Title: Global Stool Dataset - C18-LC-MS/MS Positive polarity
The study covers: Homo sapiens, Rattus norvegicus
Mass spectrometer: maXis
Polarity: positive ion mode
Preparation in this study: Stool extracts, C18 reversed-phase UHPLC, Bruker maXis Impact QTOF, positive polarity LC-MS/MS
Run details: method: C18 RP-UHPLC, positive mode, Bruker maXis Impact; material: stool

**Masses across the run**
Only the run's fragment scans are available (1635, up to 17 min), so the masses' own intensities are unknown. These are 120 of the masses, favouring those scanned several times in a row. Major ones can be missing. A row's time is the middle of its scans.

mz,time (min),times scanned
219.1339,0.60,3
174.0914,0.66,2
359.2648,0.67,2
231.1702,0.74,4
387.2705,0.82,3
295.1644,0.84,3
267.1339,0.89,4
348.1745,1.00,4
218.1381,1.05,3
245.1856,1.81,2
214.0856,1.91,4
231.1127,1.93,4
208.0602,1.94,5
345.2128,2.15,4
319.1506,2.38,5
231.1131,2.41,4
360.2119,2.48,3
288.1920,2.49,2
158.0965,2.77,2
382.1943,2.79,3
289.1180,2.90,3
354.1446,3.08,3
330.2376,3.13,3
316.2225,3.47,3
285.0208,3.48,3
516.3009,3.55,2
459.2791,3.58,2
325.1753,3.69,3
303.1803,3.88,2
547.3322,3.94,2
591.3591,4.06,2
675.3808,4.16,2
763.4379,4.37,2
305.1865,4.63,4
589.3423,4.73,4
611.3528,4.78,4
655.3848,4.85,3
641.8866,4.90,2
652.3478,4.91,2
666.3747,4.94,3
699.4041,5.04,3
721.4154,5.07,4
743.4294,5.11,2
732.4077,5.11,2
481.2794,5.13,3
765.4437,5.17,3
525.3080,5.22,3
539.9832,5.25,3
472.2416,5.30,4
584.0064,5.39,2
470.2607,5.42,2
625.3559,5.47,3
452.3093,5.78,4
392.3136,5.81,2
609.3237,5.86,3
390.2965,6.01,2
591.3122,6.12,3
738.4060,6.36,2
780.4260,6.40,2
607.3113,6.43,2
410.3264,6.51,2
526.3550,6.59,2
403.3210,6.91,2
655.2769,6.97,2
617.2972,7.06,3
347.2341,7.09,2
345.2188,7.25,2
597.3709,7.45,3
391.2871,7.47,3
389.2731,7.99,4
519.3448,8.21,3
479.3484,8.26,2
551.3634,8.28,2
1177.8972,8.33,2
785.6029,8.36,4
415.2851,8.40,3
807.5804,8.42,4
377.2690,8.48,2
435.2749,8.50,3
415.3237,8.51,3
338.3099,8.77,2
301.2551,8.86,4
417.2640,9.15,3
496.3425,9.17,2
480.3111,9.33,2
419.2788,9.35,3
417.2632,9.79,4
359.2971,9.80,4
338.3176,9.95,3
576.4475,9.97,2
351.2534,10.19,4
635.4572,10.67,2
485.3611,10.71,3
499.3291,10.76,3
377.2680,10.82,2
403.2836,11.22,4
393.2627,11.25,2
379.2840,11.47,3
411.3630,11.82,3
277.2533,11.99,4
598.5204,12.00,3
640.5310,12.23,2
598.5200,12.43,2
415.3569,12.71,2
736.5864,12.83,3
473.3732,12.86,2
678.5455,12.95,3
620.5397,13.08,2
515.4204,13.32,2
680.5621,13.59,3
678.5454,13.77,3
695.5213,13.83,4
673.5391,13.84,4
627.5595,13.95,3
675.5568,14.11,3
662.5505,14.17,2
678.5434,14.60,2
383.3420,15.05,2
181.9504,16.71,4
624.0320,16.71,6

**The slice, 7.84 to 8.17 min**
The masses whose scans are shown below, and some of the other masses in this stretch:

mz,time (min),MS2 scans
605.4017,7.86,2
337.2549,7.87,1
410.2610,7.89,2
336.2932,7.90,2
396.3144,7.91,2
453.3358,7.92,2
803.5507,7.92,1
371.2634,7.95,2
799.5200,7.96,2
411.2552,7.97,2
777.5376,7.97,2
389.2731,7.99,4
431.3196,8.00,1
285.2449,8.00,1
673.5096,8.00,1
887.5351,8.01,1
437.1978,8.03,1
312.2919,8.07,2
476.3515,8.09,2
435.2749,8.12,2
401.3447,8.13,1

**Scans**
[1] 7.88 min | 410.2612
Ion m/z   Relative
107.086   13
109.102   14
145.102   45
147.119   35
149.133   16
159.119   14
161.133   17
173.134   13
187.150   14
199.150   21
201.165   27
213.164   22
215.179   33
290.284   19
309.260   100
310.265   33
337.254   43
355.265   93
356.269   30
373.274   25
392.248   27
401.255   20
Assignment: Neutral losses: H2O to 392.248.

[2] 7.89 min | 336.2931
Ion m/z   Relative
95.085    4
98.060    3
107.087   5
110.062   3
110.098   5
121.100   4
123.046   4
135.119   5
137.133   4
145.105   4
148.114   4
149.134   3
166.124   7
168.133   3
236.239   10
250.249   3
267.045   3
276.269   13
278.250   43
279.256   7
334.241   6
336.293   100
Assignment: Tentative composition C21H38NO2+. (p = 0.84).
Peak formulas, by exact mass:
  95.085 C7H11+
  98.060 C5H8NO+
  107.087 C8H11+
  110.062 C6H8NO+
  110.098 C7H12N+
  121.100 C9H13+
  123.046 C7H7O2+
  135.119 C10H15+
  137.133 C10H17+
  148.114 C10H14N+
  149.134 C11H17+
  166.124 C10H16NO+
  236.239 C16H30N+
  276.269 C19H34N+ loss of C2H4O2
  278.250 C18H32NO+ loss of C3H6O
  336.293 C21H38NO2+ precursor
Candidates for C21H34O2 [M+NH4]+, with the chance of each:
  Methasterone, CC1CC2(C)C(CCC3C2CCC2(C)C3CCC2(C)O)CC1=O (0.07)
  3alpha-hydroxy-5alpha-pregnan-20-one, CC(=O)C1CCC2C3CCC4CC(O)CCC4(C)C3CCC12C (0.03)
  something else (0.90)

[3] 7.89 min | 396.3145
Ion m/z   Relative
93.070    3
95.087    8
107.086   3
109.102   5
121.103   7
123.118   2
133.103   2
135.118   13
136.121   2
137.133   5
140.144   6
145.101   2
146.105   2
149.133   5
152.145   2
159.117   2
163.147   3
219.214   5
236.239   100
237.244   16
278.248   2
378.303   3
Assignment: Composition C23H42NO4+; not identified further. (p = 0.95).
Peak formulas, by exact mass:
  95.087 C7H11+
  109.102 C8H13+
  121.103 C9H13+
  135.118 C10H15+
  137.133 C10H17+
  140.144 C9H18N+
  149.133 C11H17+
  219.214 C16H27+
  236.239 C16H30N+

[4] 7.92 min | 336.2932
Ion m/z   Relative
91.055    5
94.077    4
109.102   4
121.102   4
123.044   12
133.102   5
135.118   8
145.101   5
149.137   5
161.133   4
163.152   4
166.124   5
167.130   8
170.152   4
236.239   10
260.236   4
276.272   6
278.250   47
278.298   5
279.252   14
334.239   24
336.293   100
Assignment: Tentative composition C21H38NO2+. (p = 0.53).
Peak formulas, by exact mass:
  91.055 C7H7+
  109.102 C8H13+
  121.102 C9H13+
  123.044 C7H7O2+
  133.102 C10H13+
  135.118 C10H15+
  145.101 C11H13+
  161.133 C12H17+
  166.124 C10H16NO+
  236.239 C16H30N+
  260.236 C18H30N+ loss of C3H8O2
  276.272 C19H34N+ loss of C2H4O2
  278.250 C18H32NO+ loss of C3H6O
  336.293 C21H38NO2+ precursor

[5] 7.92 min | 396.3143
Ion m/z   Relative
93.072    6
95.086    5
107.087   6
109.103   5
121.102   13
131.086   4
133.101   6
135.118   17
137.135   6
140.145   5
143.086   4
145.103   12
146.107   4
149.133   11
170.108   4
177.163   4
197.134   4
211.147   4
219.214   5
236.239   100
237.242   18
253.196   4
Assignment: Composition C23H42NO4+; not identified further. (p = 0.95).
Peak formulas, by exact mass:
  93.072 C7H9+
  95.086 C7H11+
  107.087 C8H11+
  109.103 C8H13+
  121.102 C9H13+
  131.086 C10H11+
  133.101 C10H13+
  135.118 C10H15+
  137.135 C10H17+
  140.145 C9H18N+
  143.086 C11H11+
  145.103 C11H13+
  149.133 C11H17+
  211.147 C16H19+
  219.214 C16H27+
  236.239 C16H30N+

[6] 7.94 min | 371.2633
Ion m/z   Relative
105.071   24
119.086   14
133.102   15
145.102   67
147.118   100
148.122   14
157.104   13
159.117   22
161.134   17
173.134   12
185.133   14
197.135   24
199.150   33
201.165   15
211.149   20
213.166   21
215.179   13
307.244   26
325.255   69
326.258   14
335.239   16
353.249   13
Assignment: Composition C24H35O3+; not identified further. This scan alone may not settle the call. (p = 0.91).
Peak formulas, by exact mass:
  105.071 C8H9+
  119.086 C9H11+
  133.102 C10H13+
  145.102 C11H13+
  147.118 C11H15+
  159.117 C12H15+
  161.134 C12H17+
  173.134 C13H17+
  185.133 C14H17+
  197.135 C15H17+
  199.150 C15H19+
  201.165 C15H21+
  211.149 C16H19+
  213.166 C16H21+
  215.179 C16H23+
  307.244 C23H31+ loss of CH2O2 + H2O
  325.255 C23H33O+ loss of CH2O2
  335.239 C24H31O+ loss of 2 H2O
  353.249 C24H33O2+ loss of H2O

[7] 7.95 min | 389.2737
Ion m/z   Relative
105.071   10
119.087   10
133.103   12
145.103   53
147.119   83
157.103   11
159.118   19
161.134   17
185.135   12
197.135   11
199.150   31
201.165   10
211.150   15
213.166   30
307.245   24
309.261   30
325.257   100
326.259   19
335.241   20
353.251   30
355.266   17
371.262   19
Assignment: [M+H]+ of C24H36O4; best candidate, uncertain: 3,12-Diketocholanic acid, CC(CCC(=O)O)C1CCC2C3CCC4CC(=O)CCC4(C)C3CC(=O)C12C. (p = 0.69). Likely class: Steroids and steroid derivatives.
Peak formulas, by exact mass:
  105.071 C8H9+
  119.087 C9H11+
  133.103 C10H13+
  145.103 C11H13+
  147.119 C11H15+
  157.103 C12H13+
  159.118 C12H15+
  161.134 C12H17+
  185.135 C14H17+
  197.135 C15H17+
  199.150 C15H19+
  201.165 C15H21+
  211.150 C16H19+
  213.166 C16H21+
  307.245 C23H31+
  309.261 C23H33+ loss of CH4O4
  325.257 C23H33O+ loss of CH2O2 + H2O
  335.241 C24H31O+ loss of 3 H2O
  353.251 C24H33O2+ loss of 2 H2O
  371.262 C24H35O3+ loss of H2O
Candidates for C24H36O4 [M+H]+, with the chance of each:
  3,12-Diketocholanic acid, CC(CCC(=O)O)C1CCC2C3CCC4CC(=O)CCC4(C)C3CC(=O)C12C (0.69)
  7,12-Dioxo-5beta-cholan-24-oic acid, CC(CCC(=O)O)C1CCC2C3C(=O)CC4CCCCC4(C)C3CC(=O)C12C (0.03)
  something else (0.28)

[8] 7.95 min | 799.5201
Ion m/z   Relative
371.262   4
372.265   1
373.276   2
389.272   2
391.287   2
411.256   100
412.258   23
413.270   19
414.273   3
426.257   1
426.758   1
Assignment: Comes out with scan 7, and the two masses fit one molecule, C24H36O4, as [M+H]+ there and [2M+Na]+ here. That would make the ion C48H72NaO8+.

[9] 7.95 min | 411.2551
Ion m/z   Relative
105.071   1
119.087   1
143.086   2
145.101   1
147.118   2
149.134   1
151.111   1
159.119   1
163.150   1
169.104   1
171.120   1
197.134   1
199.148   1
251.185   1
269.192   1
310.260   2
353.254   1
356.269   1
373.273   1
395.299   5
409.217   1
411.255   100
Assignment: Appears at about the same time as scan 7, and the two masses fit one molecule, C24H36O4, as [M+H]+ there and [M+Na]+ here. The ion is then C24H36NaO4+.
Peak formulas, by exact mass:
  105.071 C8H9+
  119.087 C9H11+
  143.086 C11H11+
  145.101 C11H13+
  147.118 C11H15+
  149.134 C11H17+
  159.119 C12H15+
  163.150 C12H19+
  197.134 C15H17+
  269.192 C19H25O+
  411.255 C24H36NaO4+ precursor

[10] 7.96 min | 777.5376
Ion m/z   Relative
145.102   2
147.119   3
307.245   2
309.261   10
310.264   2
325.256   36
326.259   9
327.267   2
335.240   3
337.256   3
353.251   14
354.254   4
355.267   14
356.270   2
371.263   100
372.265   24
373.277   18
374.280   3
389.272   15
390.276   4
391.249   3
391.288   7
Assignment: Comes out with scan 7, and the two masses fit one molecule, C24H36O4, as [M+H]+ there and [2M+H]+ here. The ion is then C48H73O8+.
Peak formulas, by exact mass:
  309.261 C23H33+
  325.256 C23H33O+
  355.267 C24H35O2+
  371.263 C24H35O3+
  373.277 C24H37O3+
  389.272 C24H37O4+
  391.288 C24H39O4+

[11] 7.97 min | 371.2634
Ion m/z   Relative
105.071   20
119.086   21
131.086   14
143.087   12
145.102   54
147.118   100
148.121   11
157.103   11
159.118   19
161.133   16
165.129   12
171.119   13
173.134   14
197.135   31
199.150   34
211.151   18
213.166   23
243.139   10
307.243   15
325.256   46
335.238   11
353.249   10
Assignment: Elutes with scan 7, and the two masses fit one molecule, C24H36O4, as [M+H]+ there and [M+H-H2O]+ here. The ion is then C24H35O3+.
Peak formulas, by exact mass:
  105.071 C8H9+
  119.086 C9H11+
  131.086 C10H11+
  143.087 C11H11+
  145.102 C11H13+
  147.118 C11H15+
  157.103 C12H13+
  159.118 C12H15+
  161.133 C12H17+
  165.129 C11H17O+
  171.119 C13H15+
  173.134 C13H17+
  197.135 C15H17+
  199.150 C15H19+
  211.151 C16H19+
  213.166 C16H21+
  243.139 C16H19O2+
  307.243 C23H31+ loss of CH2O2 + H2O
  325.256 C23H33O+ loss of CH2O2
  335.238 C24H31O+ loss of 2 H2O
  353.249 C24H33O2+ loss of H2O
Candidates for C24H34O3 [M+H]+, with the chance of each:
  CC(CCC(=O)O)C1CCC2C3C=CC4C=CCCC4(C)C3CC(=O)C12C (in silico) (0.10)
  3-Oxo-5beta-chola-8(14),11-dien-24-oic Acid, CC(CCC(=O)O)C1CCC2=C3CCC4CC(=O)CCC4(C)C3C=CC21C (0.04)
  something else (0.86)

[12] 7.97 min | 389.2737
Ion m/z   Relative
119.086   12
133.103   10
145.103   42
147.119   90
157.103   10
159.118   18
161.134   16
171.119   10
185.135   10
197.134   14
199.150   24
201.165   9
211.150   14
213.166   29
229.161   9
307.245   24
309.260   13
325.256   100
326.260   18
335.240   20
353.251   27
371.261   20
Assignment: [M+H]+ of C24H36O4; best candidate, uncertain: 3,12-Diketocholanic acid, CC(CCC(=O)O)C1CCC2C3CCC4CC(=O)CCC4(C)C3CC(=O)C12C. (p = 0.69). Likely class: Steroids and steroid derivatives.
Peak formulas, by exact mass:
  119.086 C9H11+
  133.103 C10H13+
  145.103 C11H13+
  147.119 C11H15+
  157.103 C12H13+
  159.118 C12H15+
  161.134 C12H17+
  171.119 C13H15+
  185.135 C14H17+
  197.134 C15H17+
  199.150 C15H19+
  201.165 C15H21+
  211.150 C16H19+
  213.166 C16H21+
  229.161 C16H21O+
  307.245 C23H31+
  309.260 C23H33+ loss of CH4O4
  325.256 C23H33O+ loss of CH2O2 + H2O
  335.240 C24H31O+ loss of 3 H2O
  353.251 C24H33O2+ loss of 2 H2O
  371.261 C24H35O3+ loss of H2O
Candidates for C24H36O4 [M+H]+, with the chance of each:
  3,12-Diketocholanic acid, CC(CCC(=O)O)C1CCC2C3CCC4CC(=O)CCC4(C)C3CC(=O)C12C (0.69)
  7,12-Dioxo-5beta-cholan-24-oic acid, CC(CCC(=O)O)C1CCC2C3C(=O)CC4CCCCC4(C)C3CC(=O)C12C (0.03)
  something else (0.28)

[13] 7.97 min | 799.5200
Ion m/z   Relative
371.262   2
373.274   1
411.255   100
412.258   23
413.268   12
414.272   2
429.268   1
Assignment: Appears at about the same time as scan 7, and the two masses fit one molecule, C24H36O4, as [M+H]+ there and [2M+Na]+ here. That would make the ion C48H72NaO8+.

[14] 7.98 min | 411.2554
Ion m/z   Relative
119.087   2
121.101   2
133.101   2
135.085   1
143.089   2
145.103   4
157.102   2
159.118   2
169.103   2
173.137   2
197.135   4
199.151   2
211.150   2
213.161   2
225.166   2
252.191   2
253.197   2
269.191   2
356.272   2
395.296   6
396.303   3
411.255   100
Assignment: Elutes with scan 7, and the two masses fit one molecule, C24H36O4, as [M+H]+ there and [M+Na]+ here. The ion is then C24H36NaO4+.
Peak formulas, by exact mass:
  119.087 C9H11+
  121.101 C9H13+
  145.103 C11H13+
  157.102 C12H13+
  159.118 C12H15+
  169.103 C13H13+
  197.135 C15H17+
  199.151 C15H19+
  211.150 C16H19+
  225.166 C17H21+
  253.197 C19H25+
  411.255 C24H36NaO4+ precursor

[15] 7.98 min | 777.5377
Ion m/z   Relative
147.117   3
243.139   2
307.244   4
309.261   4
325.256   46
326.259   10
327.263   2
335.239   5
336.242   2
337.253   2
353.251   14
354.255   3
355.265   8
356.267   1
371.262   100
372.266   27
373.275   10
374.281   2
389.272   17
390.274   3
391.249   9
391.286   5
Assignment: Comes out with scan 7, and together they fit one molecule, C24H36O4, as [M+H]+ there and [2M+H]+ here. So this ion is probably C48H73O8+.
Peak formulas, by exact mass:
  309.261 C23H33+
  325.256 C23H33O+
  335.239 C24H31O+
  353.251 C24H33O2+
  355.265 C24H35O2+
  371.262 C24H35O3+
  373.275 C24H37O3+
  389.272 C24H37O4+
  391.249 C23H35O5+
  391.286 C24H39O4+

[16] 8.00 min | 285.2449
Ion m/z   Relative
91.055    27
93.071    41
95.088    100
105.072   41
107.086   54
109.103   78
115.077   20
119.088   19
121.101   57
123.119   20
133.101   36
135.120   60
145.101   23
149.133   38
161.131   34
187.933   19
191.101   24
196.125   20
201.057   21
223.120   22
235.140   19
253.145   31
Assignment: Tentative composition C17H33O3+. This scan alone may not settle the call. Much of the strong signal is not assigned to this ion.

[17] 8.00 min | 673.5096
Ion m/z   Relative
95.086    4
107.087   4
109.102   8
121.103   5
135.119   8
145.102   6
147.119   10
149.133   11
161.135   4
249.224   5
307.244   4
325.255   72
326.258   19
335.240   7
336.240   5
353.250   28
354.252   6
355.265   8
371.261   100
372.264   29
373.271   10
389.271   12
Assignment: Low-mass fragments fit 135.119 C10H15+, 109.102 C8H13+.

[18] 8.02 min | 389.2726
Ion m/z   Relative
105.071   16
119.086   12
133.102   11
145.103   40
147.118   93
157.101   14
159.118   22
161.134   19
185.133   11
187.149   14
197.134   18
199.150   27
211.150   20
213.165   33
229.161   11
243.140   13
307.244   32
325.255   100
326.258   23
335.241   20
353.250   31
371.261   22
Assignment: Composition C24H37O4+; not identified further. (p = 1.00). Likely class: Steroids and steroid derivatives.
Peak formulas, by exact mass:
  105.071 C8H9+
  119.086 C9H11+
  133.102 C10H13+
  145.103 C11H13+
  147.118 C11H15+
  157.101 C12H13+
  159.118 C12H15+
  161.134 C12H17+
  185.133 C14H17+
  187.149 C14H19+
  197.134 C15H17+
  199.150 C15H19+
  211.150 C16H19+
  213.165 C16H21+
  229.161 C16H21O+
  243.140 C16H19O2+
  307.244 C23H31+
  325.255 C23H33O+ loss of CH2O2 + H2O
  335.241 C24H31O+ loss of 3 H2O
  353.250 C24H33O2+ loss of 2 H2O
  371.261 C24H35O3+ loss of H2O

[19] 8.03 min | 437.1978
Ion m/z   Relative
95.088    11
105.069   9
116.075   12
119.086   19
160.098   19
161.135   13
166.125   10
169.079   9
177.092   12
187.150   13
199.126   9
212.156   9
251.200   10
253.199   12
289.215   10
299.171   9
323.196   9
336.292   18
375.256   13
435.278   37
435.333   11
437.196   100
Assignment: Tentative composition C24H30NaO6+. This scan alone may not settle the call.

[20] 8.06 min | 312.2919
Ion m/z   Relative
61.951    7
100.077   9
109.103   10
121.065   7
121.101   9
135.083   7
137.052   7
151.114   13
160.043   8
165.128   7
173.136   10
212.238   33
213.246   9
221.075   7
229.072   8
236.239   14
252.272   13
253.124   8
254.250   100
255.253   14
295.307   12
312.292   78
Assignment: Tentative composition C19H38NO2+. (p = 0.79).
Peak formulas, by exact mass:
  100.077 C5H10NO+
  109.103 C8H13+
  121.065 C8H9O+
  121.101 C9H13+
  165.128 C11H17O+
  212.238 C14H30N+
  236.239 C16H30N+ loss of C3H8O2
  252.272 C17H34N+ loss of C2H4O2
  254.250 C16H32NO+ loss of C3H6O
  312.292 C19H38NO2+ precursor

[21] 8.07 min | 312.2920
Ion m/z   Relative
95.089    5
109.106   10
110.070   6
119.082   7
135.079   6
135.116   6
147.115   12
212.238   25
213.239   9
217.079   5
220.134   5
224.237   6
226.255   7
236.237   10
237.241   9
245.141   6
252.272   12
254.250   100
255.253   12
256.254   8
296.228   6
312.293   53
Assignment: Tentative composition C19H38NO2+. (p = 0.84).
Peak formulas, by exact mass:
  135.116 C10H15+
  212.238 C14H30N+
  224.237 C15H30N+ loss of C4H8O2
  226.255 C15H32N+ loss of C4H6O2
  236.237 C16H30N+ loss of C3H8O2
  252.272 C17H34N+ loss of C2H4O2
  254.250 C16H32NO+ loss of C3H6O
  312.293 C19H38NO2+ precursor

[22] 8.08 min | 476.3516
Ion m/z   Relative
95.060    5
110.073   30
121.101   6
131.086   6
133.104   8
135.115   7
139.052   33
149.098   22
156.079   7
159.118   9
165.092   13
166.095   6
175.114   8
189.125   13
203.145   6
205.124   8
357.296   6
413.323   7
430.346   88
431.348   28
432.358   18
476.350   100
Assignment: Tentative composition C27H46N3O4+. (p = 0.62).
Peak formulas, by exact mass:
  95.060 C5H7N2+
  110.073 C5H8N3+
  121.101 C9H13+
  131.086 C10H11+
  133.104 C10H13+
  135.115 C5H15N2O2+
  139.052 C6H7N2O2+
  149.098 C10H13O+
  159.118 C12H15+
  165.092 C10H13O2+
  175.114 C12H15O+
  189.125 C8H17N2O3+
  203.145 C14H19O+
  205.124 C13H17O2+
  357.296 C23H37N2O+
  430.346 C26H44N3O2+ loss of CH2O2
  432.358 C26H46N3O2+ loss of CO2
  476.350 C27H46N3O4+ precursor

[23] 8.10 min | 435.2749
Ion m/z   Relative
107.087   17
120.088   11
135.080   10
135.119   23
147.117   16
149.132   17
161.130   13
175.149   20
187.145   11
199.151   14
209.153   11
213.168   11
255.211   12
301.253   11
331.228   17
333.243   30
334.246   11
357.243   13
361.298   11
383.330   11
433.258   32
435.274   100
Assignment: Tentative composition C25H39O6+. (p = 0.62).
Peak formulas, by exact mass:
  107.087 C8H11+
  135.080 C9H11O+
  135.119 C10H15+
  147.117 C11H15+
  149.132 C11H17+
  175.149 C13H19+
  199.151 C15H19+
  209.153 C13H21O2+
  255.211 C19H27+
  301.253 C21H33O+
  331.228 C21H31O3+
  333.243 C21H33O3+
  357.243 C23H33O3+ loss of C2H6O3
  435.274 C25H39O6+ precursor

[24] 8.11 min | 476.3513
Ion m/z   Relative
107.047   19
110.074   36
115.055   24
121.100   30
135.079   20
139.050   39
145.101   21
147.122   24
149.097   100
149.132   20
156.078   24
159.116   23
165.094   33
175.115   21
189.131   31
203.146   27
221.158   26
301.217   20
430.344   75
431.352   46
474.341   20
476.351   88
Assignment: Tentative composition C27H46N3O4+. This scan alone may not settle the call. (p = 0.72).
Peak formulas, by exact mass:
  107.047 C2H7N2O3+
  115.055 C9H7+
  139.050 C6H7N2O2+
  145.101 C11H13+
  149.097 C10H13O+
  149.132 C11H17+
  156.078 C6H10N3O2+
  159.116 C12H15+
  203.146 C14H19O+
  430.344 C26H44N3O2+ loss of CH2O2
  476.351 C27H46N3O4+ precursor

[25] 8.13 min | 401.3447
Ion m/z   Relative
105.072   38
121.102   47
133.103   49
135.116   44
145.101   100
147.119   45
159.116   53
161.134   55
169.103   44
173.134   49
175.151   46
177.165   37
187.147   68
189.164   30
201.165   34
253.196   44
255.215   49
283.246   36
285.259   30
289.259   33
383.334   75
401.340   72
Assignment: Composition C27H45O2+; not identified further. (p = 0.98). Likely class: Steroids and steroid derivatives.
Peak formulas, by exact mass:
  121.102 C9H13+
  133.103 C10H13+
  135.116 C10H15+
  145.101 C11H13+
  147.119 C11H15+
  159.116 C12H15+
  161.134 C12H17+
  169.103 C13H13+
  173.134 C13H17+
  177.165 C13H21+
  187.147 C14H19+
  189.164 C14H21+
  201.165 C15H21+
  283.246 C21H31+
  285.259 C21H33+
  383.334 C27H43O+ loss of H2O
  401.340 C27H45O2+ precursor
Candidates for C27H44O2 [M+H]+, with the chance of each:
  CC(C)=CCC(O)C(C)C1CCC2C3CC=C4CC(O)CCC4(C)C3CCC12C (0.16)
  Calcidiol, C=C1CCC(O)CC1=CC=C1CCCC2(C)C1CCC2C(C)CCCC(C)(C)O (0.06)
  CC(C=O)CCCC(C)C1CCC2C3=CCC4CC(O)CCC4(C)C3CCC21C (0.05)
  22-Hydroxyvitamin D3, C=C1CCC(O)CC1=CC=C1CCCC2(C)C1CCC2C(C)C(O)CCC(C)C (0.05)
  CC(C)CCC(=O)C(C)C1CCC2C3CC=C4CCCC(O)C4(C)C3CCC12C (0.04)
  something else (0.64)

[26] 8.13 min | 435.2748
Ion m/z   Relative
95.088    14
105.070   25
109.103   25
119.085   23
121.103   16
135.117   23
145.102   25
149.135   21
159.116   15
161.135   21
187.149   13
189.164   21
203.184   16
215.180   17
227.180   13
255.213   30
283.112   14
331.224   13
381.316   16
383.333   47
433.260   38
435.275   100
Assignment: Neutral losses: C6H12O6 to 255.213. Low-mass fragments fit 149.135 C11H17+, 121.103 C9H13+, 109.103 C8H13+.

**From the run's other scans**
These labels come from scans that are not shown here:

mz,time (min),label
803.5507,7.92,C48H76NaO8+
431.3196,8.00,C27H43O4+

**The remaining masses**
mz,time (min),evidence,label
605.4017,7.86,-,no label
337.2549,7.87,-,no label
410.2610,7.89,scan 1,no label
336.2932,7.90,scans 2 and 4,tentatively C21H38NO2+
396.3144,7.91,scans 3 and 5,C23H42NO4+
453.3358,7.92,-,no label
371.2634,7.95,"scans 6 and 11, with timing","probably [M+H-H2O]+ of the molecule that gives 389.2731 (tentatively 3,12-Diketocholanic acid)"
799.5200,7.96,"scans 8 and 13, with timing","probably [2M+Na]+ of the molecule that gives 389.2731 (tentatively 3,12-Diketocholanic acid)"
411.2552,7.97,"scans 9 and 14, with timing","probably [M+Na]+ of the molecule that gives 389.2731 (tentatively 3,12-Diketocholanic acid)"
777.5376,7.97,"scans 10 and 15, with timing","probably [2M+H]+ of the molecule that gives 389.2731 (tentatively 3,12-Diketocholanic acid)"
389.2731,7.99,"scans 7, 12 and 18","tentatively 3,12-Diketocholanic acid, C24H36O4 [M+H]+"
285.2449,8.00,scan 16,tentatively C17H33O3+ (the spectrum may be mixed)
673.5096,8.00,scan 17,no label
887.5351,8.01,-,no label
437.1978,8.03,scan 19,tentatively C24H30NaO6+
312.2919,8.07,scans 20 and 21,tentatively C19H38NO2+
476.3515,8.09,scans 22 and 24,tentatively C27H46N3O4+
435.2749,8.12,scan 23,tentatively C25H39O6+
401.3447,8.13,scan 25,C27H45O2+

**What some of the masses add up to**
- At 7.99 min, 5 masses probably come from one molecule, tentatively 3,12-Diketocholanic acid (C24H36O4): 389.2731 [M+H]+, 411.2552 [M+Na]+, 371.2634 [M+H-H2O]+, 777.5376 [2M+H]+ and 799.5200 [2M+Na]+.